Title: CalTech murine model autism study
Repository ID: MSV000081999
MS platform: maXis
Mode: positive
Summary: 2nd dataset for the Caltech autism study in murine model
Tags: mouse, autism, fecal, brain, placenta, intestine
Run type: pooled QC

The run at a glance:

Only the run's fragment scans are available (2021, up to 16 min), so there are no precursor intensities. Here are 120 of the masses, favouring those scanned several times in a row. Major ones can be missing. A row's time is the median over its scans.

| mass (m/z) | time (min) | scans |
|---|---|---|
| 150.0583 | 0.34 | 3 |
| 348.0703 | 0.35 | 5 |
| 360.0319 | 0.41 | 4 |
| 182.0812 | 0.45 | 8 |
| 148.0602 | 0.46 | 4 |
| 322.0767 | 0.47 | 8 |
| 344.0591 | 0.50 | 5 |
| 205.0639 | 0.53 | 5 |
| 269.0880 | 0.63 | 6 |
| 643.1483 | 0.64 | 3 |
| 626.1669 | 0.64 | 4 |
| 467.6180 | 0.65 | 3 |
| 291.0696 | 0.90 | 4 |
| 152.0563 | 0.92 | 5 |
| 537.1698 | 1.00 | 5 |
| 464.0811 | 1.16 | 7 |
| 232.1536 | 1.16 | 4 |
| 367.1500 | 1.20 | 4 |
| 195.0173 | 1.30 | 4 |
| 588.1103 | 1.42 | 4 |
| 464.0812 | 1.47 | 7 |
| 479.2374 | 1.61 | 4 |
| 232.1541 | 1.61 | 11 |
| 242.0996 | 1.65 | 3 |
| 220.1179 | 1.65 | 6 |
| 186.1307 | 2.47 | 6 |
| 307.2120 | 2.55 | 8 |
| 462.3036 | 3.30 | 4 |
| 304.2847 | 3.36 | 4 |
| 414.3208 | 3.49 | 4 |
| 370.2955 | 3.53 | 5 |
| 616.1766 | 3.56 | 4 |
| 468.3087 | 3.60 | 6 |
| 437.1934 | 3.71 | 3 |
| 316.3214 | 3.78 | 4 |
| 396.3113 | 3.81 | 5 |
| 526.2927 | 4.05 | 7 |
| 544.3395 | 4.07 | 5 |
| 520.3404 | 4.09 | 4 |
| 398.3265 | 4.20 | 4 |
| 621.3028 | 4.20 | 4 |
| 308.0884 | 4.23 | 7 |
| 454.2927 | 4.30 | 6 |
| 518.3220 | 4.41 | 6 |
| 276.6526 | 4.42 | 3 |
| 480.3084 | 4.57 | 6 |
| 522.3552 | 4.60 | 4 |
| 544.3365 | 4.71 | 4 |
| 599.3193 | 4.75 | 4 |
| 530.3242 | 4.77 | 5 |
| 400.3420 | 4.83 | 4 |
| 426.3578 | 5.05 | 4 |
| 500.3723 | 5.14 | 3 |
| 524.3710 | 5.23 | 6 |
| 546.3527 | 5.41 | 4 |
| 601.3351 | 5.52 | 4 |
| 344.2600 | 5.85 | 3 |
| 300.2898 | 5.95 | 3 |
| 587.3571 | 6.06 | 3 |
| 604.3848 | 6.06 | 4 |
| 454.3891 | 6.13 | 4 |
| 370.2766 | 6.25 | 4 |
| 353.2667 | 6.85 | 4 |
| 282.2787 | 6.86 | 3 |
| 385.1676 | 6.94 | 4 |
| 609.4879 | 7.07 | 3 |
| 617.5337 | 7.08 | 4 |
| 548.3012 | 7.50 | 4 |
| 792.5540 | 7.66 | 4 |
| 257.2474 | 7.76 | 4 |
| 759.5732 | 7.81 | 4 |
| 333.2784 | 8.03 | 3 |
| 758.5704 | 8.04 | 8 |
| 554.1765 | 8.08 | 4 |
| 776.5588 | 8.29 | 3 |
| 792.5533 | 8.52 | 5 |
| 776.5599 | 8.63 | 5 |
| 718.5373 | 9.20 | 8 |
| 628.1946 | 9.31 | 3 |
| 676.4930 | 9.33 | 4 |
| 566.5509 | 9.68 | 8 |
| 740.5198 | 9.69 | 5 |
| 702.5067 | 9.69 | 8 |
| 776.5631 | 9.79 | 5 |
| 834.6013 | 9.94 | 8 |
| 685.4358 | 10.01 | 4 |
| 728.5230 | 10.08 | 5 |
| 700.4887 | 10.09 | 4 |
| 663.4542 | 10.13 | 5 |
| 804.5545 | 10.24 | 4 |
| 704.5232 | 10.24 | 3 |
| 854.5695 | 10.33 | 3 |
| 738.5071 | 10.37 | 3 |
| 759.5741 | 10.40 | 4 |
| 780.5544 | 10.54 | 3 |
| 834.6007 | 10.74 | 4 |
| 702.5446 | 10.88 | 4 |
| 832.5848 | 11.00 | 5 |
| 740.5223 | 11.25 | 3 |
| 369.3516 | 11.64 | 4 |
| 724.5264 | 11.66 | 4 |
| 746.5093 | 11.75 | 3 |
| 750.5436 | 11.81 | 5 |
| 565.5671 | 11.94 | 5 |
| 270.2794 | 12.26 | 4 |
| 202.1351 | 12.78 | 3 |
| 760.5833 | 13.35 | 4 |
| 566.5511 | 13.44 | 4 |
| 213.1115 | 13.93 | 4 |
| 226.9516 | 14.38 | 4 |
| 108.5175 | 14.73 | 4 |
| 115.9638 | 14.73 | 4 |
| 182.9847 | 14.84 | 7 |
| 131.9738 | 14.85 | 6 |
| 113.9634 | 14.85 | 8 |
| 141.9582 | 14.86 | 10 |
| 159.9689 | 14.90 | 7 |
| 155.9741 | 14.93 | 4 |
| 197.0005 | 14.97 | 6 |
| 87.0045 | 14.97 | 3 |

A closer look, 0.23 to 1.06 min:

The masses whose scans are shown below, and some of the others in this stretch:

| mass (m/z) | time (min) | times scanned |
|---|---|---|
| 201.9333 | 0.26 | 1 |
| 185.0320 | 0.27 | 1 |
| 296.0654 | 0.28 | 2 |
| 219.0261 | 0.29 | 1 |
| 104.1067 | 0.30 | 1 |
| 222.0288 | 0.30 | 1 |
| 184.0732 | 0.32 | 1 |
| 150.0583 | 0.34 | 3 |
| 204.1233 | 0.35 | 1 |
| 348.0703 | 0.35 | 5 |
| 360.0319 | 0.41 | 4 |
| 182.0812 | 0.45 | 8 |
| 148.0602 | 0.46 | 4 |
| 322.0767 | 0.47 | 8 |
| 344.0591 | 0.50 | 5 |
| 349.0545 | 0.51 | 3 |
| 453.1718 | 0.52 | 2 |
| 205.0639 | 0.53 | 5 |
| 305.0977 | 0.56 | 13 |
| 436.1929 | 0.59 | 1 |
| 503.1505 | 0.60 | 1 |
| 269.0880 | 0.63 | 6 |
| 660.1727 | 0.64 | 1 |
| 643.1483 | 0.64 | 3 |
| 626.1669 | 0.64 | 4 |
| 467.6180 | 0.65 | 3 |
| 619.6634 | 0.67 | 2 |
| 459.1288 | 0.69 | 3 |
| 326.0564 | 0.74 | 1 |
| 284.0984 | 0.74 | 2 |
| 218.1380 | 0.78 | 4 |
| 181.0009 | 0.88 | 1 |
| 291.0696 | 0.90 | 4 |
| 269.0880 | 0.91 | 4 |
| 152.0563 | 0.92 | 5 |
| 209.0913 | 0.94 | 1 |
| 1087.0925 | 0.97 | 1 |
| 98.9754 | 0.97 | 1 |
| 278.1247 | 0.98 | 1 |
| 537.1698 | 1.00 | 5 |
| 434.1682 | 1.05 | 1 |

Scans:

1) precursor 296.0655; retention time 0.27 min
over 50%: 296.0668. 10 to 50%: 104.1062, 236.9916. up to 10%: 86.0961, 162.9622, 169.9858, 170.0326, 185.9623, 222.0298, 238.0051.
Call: Likely Glycero-3-phosphocholine, C[N+](C)(C)CCOP(=O)([O-])OCC(O)CO (C8H20NO6P, [M+K]+). This scan alone may not settle the call. (p = 0.89).
Annotated peaks: 296.0668: C8H20KNO6P+ precursor; 236.9916: C5H11KO6P+ from *CCOP(=O)([O-])OCC(O)CO; 222.0298: C5H14KNO4P+ loss of C3H6O2; 104.1062: C5H14NO+ choline; 86.0961: C5H12N+
Possible structures for C8H20NO6P [M+K]+ (probability): Glycero-3-phosphocholine, C[N+](C)(C)CCOP(=O)([O-])OCC(O)CO 0.89; none of these 0.11

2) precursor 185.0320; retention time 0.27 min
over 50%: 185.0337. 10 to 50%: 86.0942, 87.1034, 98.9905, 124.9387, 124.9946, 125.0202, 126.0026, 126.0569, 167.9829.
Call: Tentative composition C5H10KN2O3+. This ion alone may not settle the call.

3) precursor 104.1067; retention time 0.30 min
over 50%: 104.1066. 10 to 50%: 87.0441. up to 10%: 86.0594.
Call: Tentative composition C5H14NO+. This scan alone may not settle the call.

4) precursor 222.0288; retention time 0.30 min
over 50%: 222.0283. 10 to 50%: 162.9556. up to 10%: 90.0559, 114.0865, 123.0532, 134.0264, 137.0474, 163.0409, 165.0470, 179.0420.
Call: Tentative composition C5H14KNO4P+. This scan alone may not settle the call.

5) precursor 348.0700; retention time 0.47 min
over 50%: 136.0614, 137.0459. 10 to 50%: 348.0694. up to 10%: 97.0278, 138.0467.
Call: Likely adenosine 5'-monophosphate, Nc1ncnc2c1ncn2C1OC(COP(=O)(O)O)C(O)C1O (C10H14N5O7P, [M+H]+). (p = 0.73).
Annotated peaks: 348.0694: C10H15N5O7P+ precursor; 137.0459: C5H5N4O+; 136.0614: C5H6N5+ protonated adenine; 97.0278: C5H5O2+
Possible structures for C10H14N5O7P [M+H]+ (probability): adenosine 5'-monophosphate, Nc1ncnc2c1ncn2C1OC(COP(=O)(O)O)C(O)C1O 0.73; 2'-Adenylic acid, Nc1ncnc2c1ncn2C1OC(CO)C(O)C1OP(=O)(O)O 0.04; 3'-AMP, Nc1ncnc2c1ncn2C1OC(CO)C(OP(=O)(O)O)C1O 0.03; none of these 0.20

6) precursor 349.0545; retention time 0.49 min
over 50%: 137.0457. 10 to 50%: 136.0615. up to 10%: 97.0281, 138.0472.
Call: [M+H]+ of C10H13N4O8P; best candidate, uncertain: Inosine-5'-monophosphate, O=c1nc[nH]c2c1ncn2C1OC(COP(=O)(O)O)C(O)C1O. (p = 0.68).
Annotated peaks: 137.0457: C5H5N4O+
Possible structures for C10H13N4O8P [M+H]+ (probability): Inosine-5'-monophosphate, O=c1nc[nH]c2c1ncn2C1OC(COP(=O)(O)O)C(O)C1O 0.68; none of these 0.32

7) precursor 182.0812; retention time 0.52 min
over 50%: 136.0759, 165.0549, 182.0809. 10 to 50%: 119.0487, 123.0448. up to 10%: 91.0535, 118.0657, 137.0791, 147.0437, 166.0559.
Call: Neutral formula C9H11NO3 ([M+H]+); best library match Tyrosine, SMILES NC(Cc1ccc(O)cc1)C(=O)O.
Annotated peaks: 182.0809: C9H12NO3+ precursor; 165.0549: C9H9O3+ loss of NH3; 147.0437: C9H7O2+ loss of H2O + NH3; 136.0759: C8H10NO+ loss of CH2O2; 123.0448: C7H7O2+ loss of C2H5NO; 119.0487: C8H7O+ loss of CH5NO2; 91.0535: C7H7+ loss of C2H5NO3

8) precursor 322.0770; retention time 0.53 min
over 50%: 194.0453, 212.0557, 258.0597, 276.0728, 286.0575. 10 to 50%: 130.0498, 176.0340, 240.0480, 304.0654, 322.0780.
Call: C11H16NO10+; most likely C11H15NO10 as [M+H]+. No structure assigned. (p = 0.96). Class: Carboxylic acids and derivatives.
Annotated peaks: 322.0780: C11H16NO10+ precursor; 304.0654: C11H14NO9+ loss of H2O; 258.0597: C10H12NO7+ loss of CH2O2 + H2O; 212.0557: C9H10NO5+; 194.0453: C9H8NO4+; 176.0340: C9H6NO3+; 130.0498: C5H8NO3+
Possible structures for C11H15NO10 [M+H]+ (probability): O=C(O)CCC(NC(=O)CC(O)(CC(=O)O)C(=O)O)C(=O)O 0.37; O=C(O)CCC(NC(=O)C(O)(CC(=O)O)CC(=O)O)C(=O)O 0.11; NC(CCC(=O)O)C(=O)OC(CC(=O)O)(CC(=O)O)C(=O)O 0.06; none of these 0.46

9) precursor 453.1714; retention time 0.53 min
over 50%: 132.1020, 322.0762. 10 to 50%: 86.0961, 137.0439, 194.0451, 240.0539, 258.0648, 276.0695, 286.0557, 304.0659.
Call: Fragments with one fitting formula: 132.1020 C6H14NO2+, 86.0961 C5H12N+. Commonly read as 86.0961 (leucine or isoleucine immonium), though other structures fit.

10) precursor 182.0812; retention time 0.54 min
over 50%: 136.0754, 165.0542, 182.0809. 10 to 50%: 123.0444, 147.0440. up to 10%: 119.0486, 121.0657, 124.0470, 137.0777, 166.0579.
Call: C9H11NO3, seen as [M+H]+. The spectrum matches Tyrosine, c1cc(CC(N)C(=O)O)ccc1O (MSI level 2).
Annotated peaks: 182.0809: C9H12NO3+ precursor; 165.0542: C9H9O3+ loss of NH3; 147.0440: C9H7O2+ loss of H2O + NH3; 136.0754: C8H10NO+ loss of CH2O2; 123.0444: C7H7O2+ loss of C2H5NO; 119.0486: C8H7O+ loss of CH5NO2

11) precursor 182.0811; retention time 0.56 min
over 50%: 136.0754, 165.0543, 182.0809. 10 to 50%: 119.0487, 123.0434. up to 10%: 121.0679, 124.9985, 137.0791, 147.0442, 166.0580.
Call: C9H11NO3, seen as [M+H]+. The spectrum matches Tyrosine, NC(Cc1ccc(O)cc1)C(=O)O (MSI level 2).
Annotated peaks: 182.0809: C9H12NO3+ precursor; 165.0543: C9H9O3+ loss of NH3; 147.0442: C9H7O2+ loss of H2O + NH3; 136.0754: C8H10NO+ loss of CH2O2; 123.0434: C7H7O2+ loss of C2H5NO; 119.0487: C8H7O+ loss of CH5NO2

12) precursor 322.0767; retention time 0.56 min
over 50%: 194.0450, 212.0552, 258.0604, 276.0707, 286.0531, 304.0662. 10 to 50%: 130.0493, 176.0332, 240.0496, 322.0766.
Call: C11H16NO10+; most likely C11H15NO10 as [M+H]+. No structure assigned. (p = 0.97). Class: Carboxylic acids and derivatives.
Annotated peaks: 322.0766: C11H16NO10+ precursor; 304.0662: C11H14NO9+ loss of H2O; 276.0707: C10H14NO8+ loss of CH2O2; 258.0604: C10H12NO7+ loss of CH2O2 + H2O; 240.0496: C10H10NO6+; 212.0552: C9H10NO5+; 194.0450: C9H8NO4+; 176.0332: C9H6NO3+; 130.0493: C5H8NO3+
Possible structures for C11H15NO10 [M+H]+ (probability): O=C(O)CCC(NC(=O)CC(O)(CC(=O)O)C(=O)O)C(=O)O 0.37; O=C(O)CCC(NC(=O)C(O)(CC(=O)O)CC(=O)O)C(=O)O 0.11; NC(CCC(=O)O)C(=O)OC(CC(=O)O)(CC(=O)O)C(=O)O 0.06; none of these 0.46

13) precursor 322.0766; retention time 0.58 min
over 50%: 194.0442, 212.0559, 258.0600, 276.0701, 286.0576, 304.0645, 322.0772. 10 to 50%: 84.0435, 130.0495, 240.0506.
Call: The ion is C11H16NO10+. (p = 1.00). Class: Carboxylic acids and derivatives.
Annotated peaks: 322.0772: C11H16NO10+ precursor; 304.0645: C11H14NO9+ loss of H2O; 276.0701: C10H14NO8+ loss of CH2O2; 258.0600: C10H12NO7+ loss of CH2O2 + H2O; 240.0506: C10H10NO6+; 212.0559: C9H10NO5+; 194.0442: C9H8NO4+; 130.0495: C5H8NO3+; 84.0435: C4H6NO+

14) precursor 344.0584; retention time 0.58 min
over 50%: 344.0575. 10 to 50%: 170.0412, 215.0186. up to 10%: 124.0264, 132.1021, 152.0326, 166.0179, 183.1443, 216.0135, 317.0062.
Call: Elutes with scan 8, and together they fit one molecule, C11H15NO10, as [M+H]+ there and [M+Na]+ here. That would make the ion C11H15NNaO10+.

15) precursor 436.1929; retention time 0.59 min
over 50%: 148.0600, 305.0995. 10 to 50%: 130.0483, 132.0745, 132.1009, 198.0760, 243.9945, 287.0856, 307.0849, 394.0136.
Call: No annotation.

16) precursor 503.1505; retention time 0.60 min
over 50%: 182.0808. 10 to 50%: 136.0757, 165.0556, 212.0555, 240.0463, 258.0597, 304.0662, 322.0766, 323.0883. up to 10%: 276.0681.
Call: Tentative composition C20H27N2O13+. (p = 0.58).
Annotated peaks: 322.0766: C11H16NO10+; 304.0662: C11H14NO9+; 258.0597: C10H12NO7+; 212.0555: C9H10NO5+; 182.0808: C9H12NO3+; 136.0757: C8H10NO+
Possible structures for C20H26N2O13 [M+H]+ (probability): O=C(O)CCC(NC(=O)C(O)C(O)C(O)C(O)C(=O)O)C(=O)NC(Cc1ccc(O)cc1)C(=O)O (in silico) 0.13; none of these 0.87

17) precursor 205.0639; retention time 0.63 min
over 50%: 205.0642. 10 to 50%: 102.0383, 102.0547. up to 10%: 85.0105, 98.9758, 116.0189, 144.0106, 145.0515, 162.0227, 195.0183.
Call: The ion is C7H13N2O3S+. This scan alone may not settle the call.

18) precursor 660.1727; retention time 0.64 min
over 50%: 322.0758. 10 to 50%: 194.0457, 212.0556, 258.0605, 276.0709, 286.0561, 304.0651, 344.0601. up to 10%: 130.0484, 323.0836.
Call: Tentative composition C22H34N3O20+. This ion alone may not settle the call. (p = 0.65).
Annotated peaks: 344.0601: C13H14NO10+; 322.0758: C11H16NO10+; 304.0651: C11H14NO9+; 286.0561: C11H12NO8+; 276.0709: C10H14NO8+; 258.0605: C10H12NO7+; 212.0556: C9H10NO5+

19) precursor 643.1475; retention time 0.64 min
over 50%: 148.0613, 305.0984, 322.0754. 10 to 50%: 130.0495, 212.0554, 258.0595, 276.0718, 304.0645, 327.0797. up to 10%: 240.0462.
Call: Possibly a dimer of the ion at 322.0754. Fragments with one fitting formula: 148.0613 C6H6N5+, 130.0495 C5H8NO3+.

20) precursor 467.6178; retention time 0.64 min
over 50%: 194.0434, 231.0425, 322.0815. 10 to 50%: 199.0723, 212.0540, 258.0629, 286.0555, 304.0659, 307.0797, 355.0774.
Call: Unknown.

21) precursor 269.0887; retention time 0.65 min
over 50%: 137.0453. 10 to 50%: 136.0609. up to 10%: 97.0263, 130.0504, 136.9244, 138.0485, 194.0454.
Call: [M+H]+ of C10H12N4O5: Inosine, O=c1nc[nH]c2c1ncn2C1OC(CO)C(O)C1O. (p = 0.90).
Annotated peaks: 137.0453: C5H5N4O+ from *n1cnc2c(=O)nc[nH]c21; 136.0609: C4H10NO4+
Possible structures for C10H12N4O5 [M+H]+ (probability): Inosine, O=c1nc[nH]c2c1ncn2C1OC(CO)C(O)C1O 0.90; none of these 0.10

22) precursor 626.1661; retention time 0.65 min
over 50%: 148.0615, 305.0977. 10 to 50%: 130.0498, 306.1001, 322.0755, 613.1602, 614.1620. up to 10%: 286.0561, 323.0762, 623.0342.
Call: Fragments with one fitting formula: 148.0615 C6H6N5+, 130.0498 C5H8NO3+.

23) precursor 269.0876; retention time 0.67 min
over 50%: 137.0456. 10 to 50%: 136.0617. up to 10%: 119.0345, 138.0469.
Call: [M+H]+ of C10H12N4O5: Inosine, O=c1nc[nH]c2c1ncn2C1OC(CO)C(O)C1O. (p = 0.91). Class: Purine nucleosides.
Annotated peaks: 137.0456: C5H5N4O+ from *n1cnc2c(=O)nc[nH]c21
Possible structures for C10H12N4O5 [M+H]+ (probability): Inosine, O=c1nc[nH]c2c1ncn2C1OC(CO)C(O)C1O 0.91; none of these 0.09

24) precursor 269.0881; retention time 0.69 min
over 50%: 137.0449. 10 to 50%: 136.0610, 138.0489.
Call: [M+H]+ of C10H12N4O5: Inosine, O=c1nc[nH]c2c1ncn2C1OC(CO)C(O)C1O. (p = 0.91). Class: Purine nucleosides.
Annotated peaks: 137.0449: C5H5N4O+ from *n1cnc2c(=O)nc[nH]c21; 136.0610: C4H10NO4+
Possible structures for C10H12N4O5 [M+H]+ (probability): Inosine, O=c1nc[nH]c2c1ncn2C1OC(CO)C(O)C1O 0.91; none of these 0.09

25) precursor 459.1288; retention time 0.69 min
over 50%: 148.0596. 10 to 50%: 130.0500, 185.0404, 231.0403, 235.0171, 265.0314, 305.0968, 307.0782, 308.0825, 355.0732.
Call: Fragments with one fitting formula: 130.0500 C5H8NO3+.

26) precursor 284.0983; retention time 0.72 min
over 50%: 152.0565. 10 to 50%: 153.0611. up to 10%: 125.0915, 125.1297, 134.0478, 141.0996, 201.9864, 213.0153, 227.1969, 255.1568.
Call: C10H14N5O5+; most likely C10H13N5O5 as [M+H]+. No structure assigned. (p = 0.94).
Annotated peaks: 152.0565: C5H6N5O+
Possible structures for C10H13N5O5 [M+H]+ (probability): Guanosine, Nc1nc2c(ncn2C2OC(CO)C(O)C2O)c(=O)[nH]1 0.31; Crotonoside, Nc1nc(O)nc2c1ncn2C1OC(CO)C(O)C1O 0.11; N=c1ncn(O)c2c1ncn2C1OC(CO)C(O)C1O 0.06; none of these 0.52

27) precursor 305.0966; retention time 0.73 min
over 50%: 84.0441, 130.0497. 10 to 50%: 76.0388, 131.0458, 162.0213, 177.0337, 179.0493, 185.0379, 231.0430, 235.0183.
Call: C11H17N2O8+; most likely C11H16N2O8 as [M+H]+. No structure assigned. (p = 0.88).
Annotated peaks: 235.0183: C6H7N2O8+ loss of C5H10; 131.0458: C4H7N2O3+; 130.0497: C5H8NO3+; 84.0441: C4H6NO+; 76.0388: C2H6NO2+
Possible structures for C11H16N2O8 [M+H]+ (probability): spaglumic acid, CC(=O)NC(CC(=O)O)C(=O)NC(CCC(=O)O)C(=O)O 0.13; CC(=O)NC(CC(=O)NC(CCC(=O)O)C(=O)O)C(=O)O 0.08; none of these 0.79

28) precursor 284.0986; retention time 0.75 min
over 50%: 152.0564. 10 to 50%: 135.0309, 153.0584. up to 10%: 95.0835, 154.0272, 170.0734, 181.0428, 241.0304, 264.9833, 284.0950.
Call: The ion is C10H14N5O5+. This scan alone may not settle the call. (p = 0.94).
Annotated peaks: 152.0564: C5H6N5O+; 135.0309: C7H5NO2+•

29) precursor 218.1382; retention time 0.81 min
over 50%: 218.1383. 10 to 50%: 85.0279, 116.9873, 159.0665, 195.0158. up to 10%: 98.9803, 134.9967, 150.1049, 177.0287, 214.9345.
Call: Tentative composition C10H20NO4+.

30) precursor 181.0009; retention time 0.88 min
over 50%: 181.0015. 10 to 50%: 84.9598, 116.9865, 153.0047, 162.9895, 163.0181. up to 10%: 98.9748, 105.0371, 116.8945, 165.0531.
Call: Neutral losses: H2O to 162.9895, CO to 153.0047.

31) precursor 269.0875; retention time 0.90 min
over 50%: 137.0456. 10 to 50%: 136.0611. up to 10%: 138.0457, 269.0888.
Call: [M+H]+ of C10H12N4O5: Inosine, O=c1nc[nH]c2c1ncn2C1OC(CO)C(O)C1O. (p = 0.91).
Annotated peaks: 269.0888: C10H13N4O5+ precursor; 137.0456: C5H5N4O+ from *n1cnc2c(=O)nc[nH]c21; 136.0611: C4H10NO4+
Possible structures for C10H12N4O5 [M+H]+ (probability): Inosine, O=c1nc[nH]c2c1ncn2C1OC(CO)C(O)C1O 0.91; none of these 0.09

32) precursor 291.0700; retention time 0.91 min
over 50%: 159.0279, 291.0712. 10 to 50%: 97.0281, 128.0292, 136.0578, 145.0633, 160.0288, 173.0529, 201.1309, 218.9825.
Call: Comes out with scan 31, and the two masses fit one molecule, C10H12N4O5, as [M+H]+ there and [M+Na]+ here. Likely Inosine, O=c1nc[nH]c2c1ncn2C1OC(CO)C(O)C1O (C10H12N4O5, [M+Na]+). (p = 0.85). Class: Purine nucleosides. This ion alone may not settle the call.
Annotated peaks: 291.0712: C10H12N4NaO5+ precursor; 159.0279: C5H4N4NaO+; 145.0633: C8H7N3+•; 97.0281: C5H5O2+

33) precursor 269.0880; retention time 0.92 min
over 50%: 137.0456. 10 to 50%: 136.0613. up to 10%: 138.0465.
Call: [M+H]+ of C10H12N4O5: Inosine, O=c1nc[nH]c2c1ncn2C1OC(CO)C(O)C1O. (p = 0.91). Class: Purine nucleosides.
Annotated peaks: 137.0456: C5H5N4O+ from *n1cnc2c(=O)nc[nH]c21
Possible structures for C10H12N4O5 [M+H]+ (probability): Inosine, O=c1nc[nH]c2c1ncn2C1OC(CO)C(O)C1O 0.91; none of these 0.09

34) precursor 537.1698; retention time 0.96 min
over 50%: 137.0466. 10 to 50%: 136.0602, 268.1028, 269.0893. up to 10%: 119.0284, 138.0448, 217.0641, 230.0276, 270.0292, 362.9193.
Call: Comes out with scan 31, and together they fit one molecule, C10H12N4O5, as [M+H]+ there and [2M+H]+ here. That would make the ion C20H25N8O10+.
Annotated peaks: 269.0893: C11H9N8O+; 137.0466: C7H7NO2+•; 136.0602: C4H10NO4+

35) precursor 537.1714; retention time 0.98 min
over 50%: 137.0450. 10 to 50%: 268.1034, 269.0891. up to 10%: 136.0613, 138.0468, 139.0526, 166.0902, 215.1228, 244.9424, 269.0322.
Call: Appears at about the same time as scan 31, and the two masses fit one molecule, C10H12N4O5, as [M+H]+ there and [2M+H]+ here. The ion is then C20H25N8O10+.
Annotated peaks: 269.0891: C11H9N8O+; 136.0613: C5H6N5+

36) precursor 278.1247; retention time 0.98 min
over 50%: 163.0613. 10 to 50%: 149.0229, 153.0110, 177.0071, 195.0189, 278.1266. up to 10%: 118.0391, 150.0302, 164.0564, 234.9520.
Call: [M+H]+ of C12H15N5O3; a weak lead is Queuine, Nc1nc2[nH]cc(CNC3C=CC(O)C3O)c2c(=O)[nH]1 or something close to it. (p = 0.55).
Annotated peaks: 278.1266: C12H16N5O3+ precursor; 164.0564: C6H6N5O+; 163.0613: C7H7N4O+; 150.0302: C6H4N3O2+; 149.0229: C8H5O3+; 118.0391: C6H4N3+
Possible structures for C12H15N5O3 [M+H]+ (probability): Queuine, Nc1nc2[nH]cc(CNC3C=CC(O)C3O)c2c(=O)[nH]1 0.33; none of these 0.67

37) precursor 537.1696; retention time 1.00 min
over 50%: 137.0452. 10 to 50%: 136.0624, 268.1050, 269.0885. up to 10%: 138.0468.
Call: Elutes with scan 31, and together they fit one molecule, C10H12N4O5, as [M+H]+ there and [2M+H]+ here. The ion is then C20H25N8O10+.
Annotated peaks: 136.0624: C5H6N5+

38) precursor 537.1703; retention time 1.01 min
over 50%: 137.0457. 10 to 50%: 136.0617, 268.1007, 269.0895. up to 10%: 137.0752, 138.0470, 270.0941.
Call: Elutes with scan 31, and the two masses fit one molecule, C10H12N4O5, as [M+H]+ there and [2M+H]+ here. That would make the ion C20H25N8O10+.
Annotated peaks: 269.0895: C11H9N8O+; 137.0457: C5H5N4O+; 136.0617: C5H6N5+

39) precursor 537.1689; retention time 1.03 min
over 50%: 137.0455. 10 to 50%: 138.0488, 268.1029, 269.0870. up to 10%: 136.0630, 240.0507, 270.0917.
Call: Elutes with scan 31, and the two masses fit one molecule, C10H12N4O5, as [M+H]+ there and [2M+H]+ here. The ion is then C20H25N8O10+.
Annotated peaks: 137.0455: C5H5N4O+

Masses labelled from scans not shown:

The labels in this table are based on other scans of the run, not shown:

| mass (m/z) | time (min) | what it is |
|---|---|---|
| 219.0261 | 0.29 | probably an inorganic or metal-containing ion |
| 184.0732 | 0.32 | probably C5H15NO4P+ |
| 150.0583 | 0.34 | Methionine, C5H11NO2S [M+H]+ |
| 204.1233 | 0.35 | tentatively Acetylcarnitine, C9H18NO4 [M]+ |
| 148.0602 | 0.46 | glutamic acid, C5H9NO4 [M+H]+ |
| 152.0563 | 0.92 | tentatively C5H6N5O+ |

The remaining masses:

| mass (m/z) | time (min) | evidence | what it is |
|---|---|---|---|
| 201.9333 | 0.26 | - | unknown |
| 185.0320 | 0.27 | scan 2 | tentatively C5H10KN2O3+ |
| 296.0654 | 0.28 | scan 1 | likely Glycero-3-phosphocholine, C8H20NO6P [M+K]+ |
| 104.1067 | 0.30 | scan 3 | tentatively C5H14NO+ |
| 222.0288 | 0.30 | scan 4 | tentatively C5H14KNO4P+ |
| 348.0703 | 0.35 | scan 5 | likely adenosine 5'-monophosphate, C10H14N5O7P [M+H]+ |
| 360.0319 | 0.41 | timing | probably [M+K]+ of the molecule that gives 322.0767 (C11H15NO10) |
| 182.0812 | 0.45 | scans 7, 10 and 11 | putatively Tyrosine, C9H11NO3 [M+H]+ |
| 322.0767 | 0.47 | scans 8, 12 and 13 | probably C11H15NO10 [M+H]+ |
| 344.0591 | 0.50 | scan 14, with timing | probably [M+Na]+ of the molecule that gives 322.0767 (C11H15NO10) |
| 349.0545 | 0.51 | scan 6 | tentatively Inosine-5'-monophosphate, C10H13N4O8P [M+H]+ |
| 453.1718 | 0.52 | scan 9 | unknown |
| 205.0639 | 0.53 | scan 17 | probably C7H13N2O3S+ |
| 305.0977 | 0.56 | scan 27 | probably C11H16N2O8 [M+H]+ |
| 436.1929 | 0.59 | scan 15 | unknown |
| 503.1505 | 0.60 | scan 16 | tentatively C20H27N2O13+ |
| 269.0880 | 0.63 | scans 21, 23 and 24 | Inosine, C10H12N4O5 [M+H]+ |
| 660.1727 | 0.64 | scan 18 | tentatively C22H34N3O20+ |
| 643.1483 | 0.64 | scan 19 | unknown |
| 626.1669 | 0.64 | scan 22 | unknown |
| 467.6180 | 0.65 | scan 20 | unknown |
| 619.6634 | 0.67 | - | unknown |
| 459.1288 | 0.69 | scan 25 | unknown |
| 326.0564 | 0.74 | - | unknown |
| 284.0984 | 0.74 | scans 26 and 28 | probably C10H13N5O5 [M+H]+ |
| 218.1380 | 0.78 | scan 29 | tentatively C10H20NO4+ |
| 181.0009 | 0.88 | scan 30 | unknown |
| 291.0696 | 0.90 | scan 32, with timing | probably [M+Na]+ of the molecule that gives 269.0880 (Inosine) |
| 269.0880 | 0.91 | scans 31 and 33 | Inosine, C10H12N4O5 [M+H]+ |
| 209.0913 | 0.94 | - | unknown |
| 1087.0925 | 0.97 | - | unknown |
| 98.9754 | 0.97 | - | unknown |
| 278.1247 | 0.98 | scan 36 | tentatively Queuine or an isomer, C12H15N5O3 [M+H]+ |
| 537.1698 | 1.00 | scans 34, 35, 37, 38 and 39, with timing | probably [2M+H]+ of the molecule that gives 269.0880 (Inosine) |
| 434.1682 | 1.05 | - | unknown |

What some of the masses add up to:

- At 0.47 min, 3 masses probably come from one molecule, C11H15NO10: 322.0767 [M+H]+, 344.0591 [M+Na]+ and 360.0319 [M+K]+.
- At 0.91 min, 3 masses probably come from one molecule, Inosine (C10H12N4O5): 269.0880 [M+H]+, 291.0696 [M+Na]+ and 537.1698 [2M+H]+.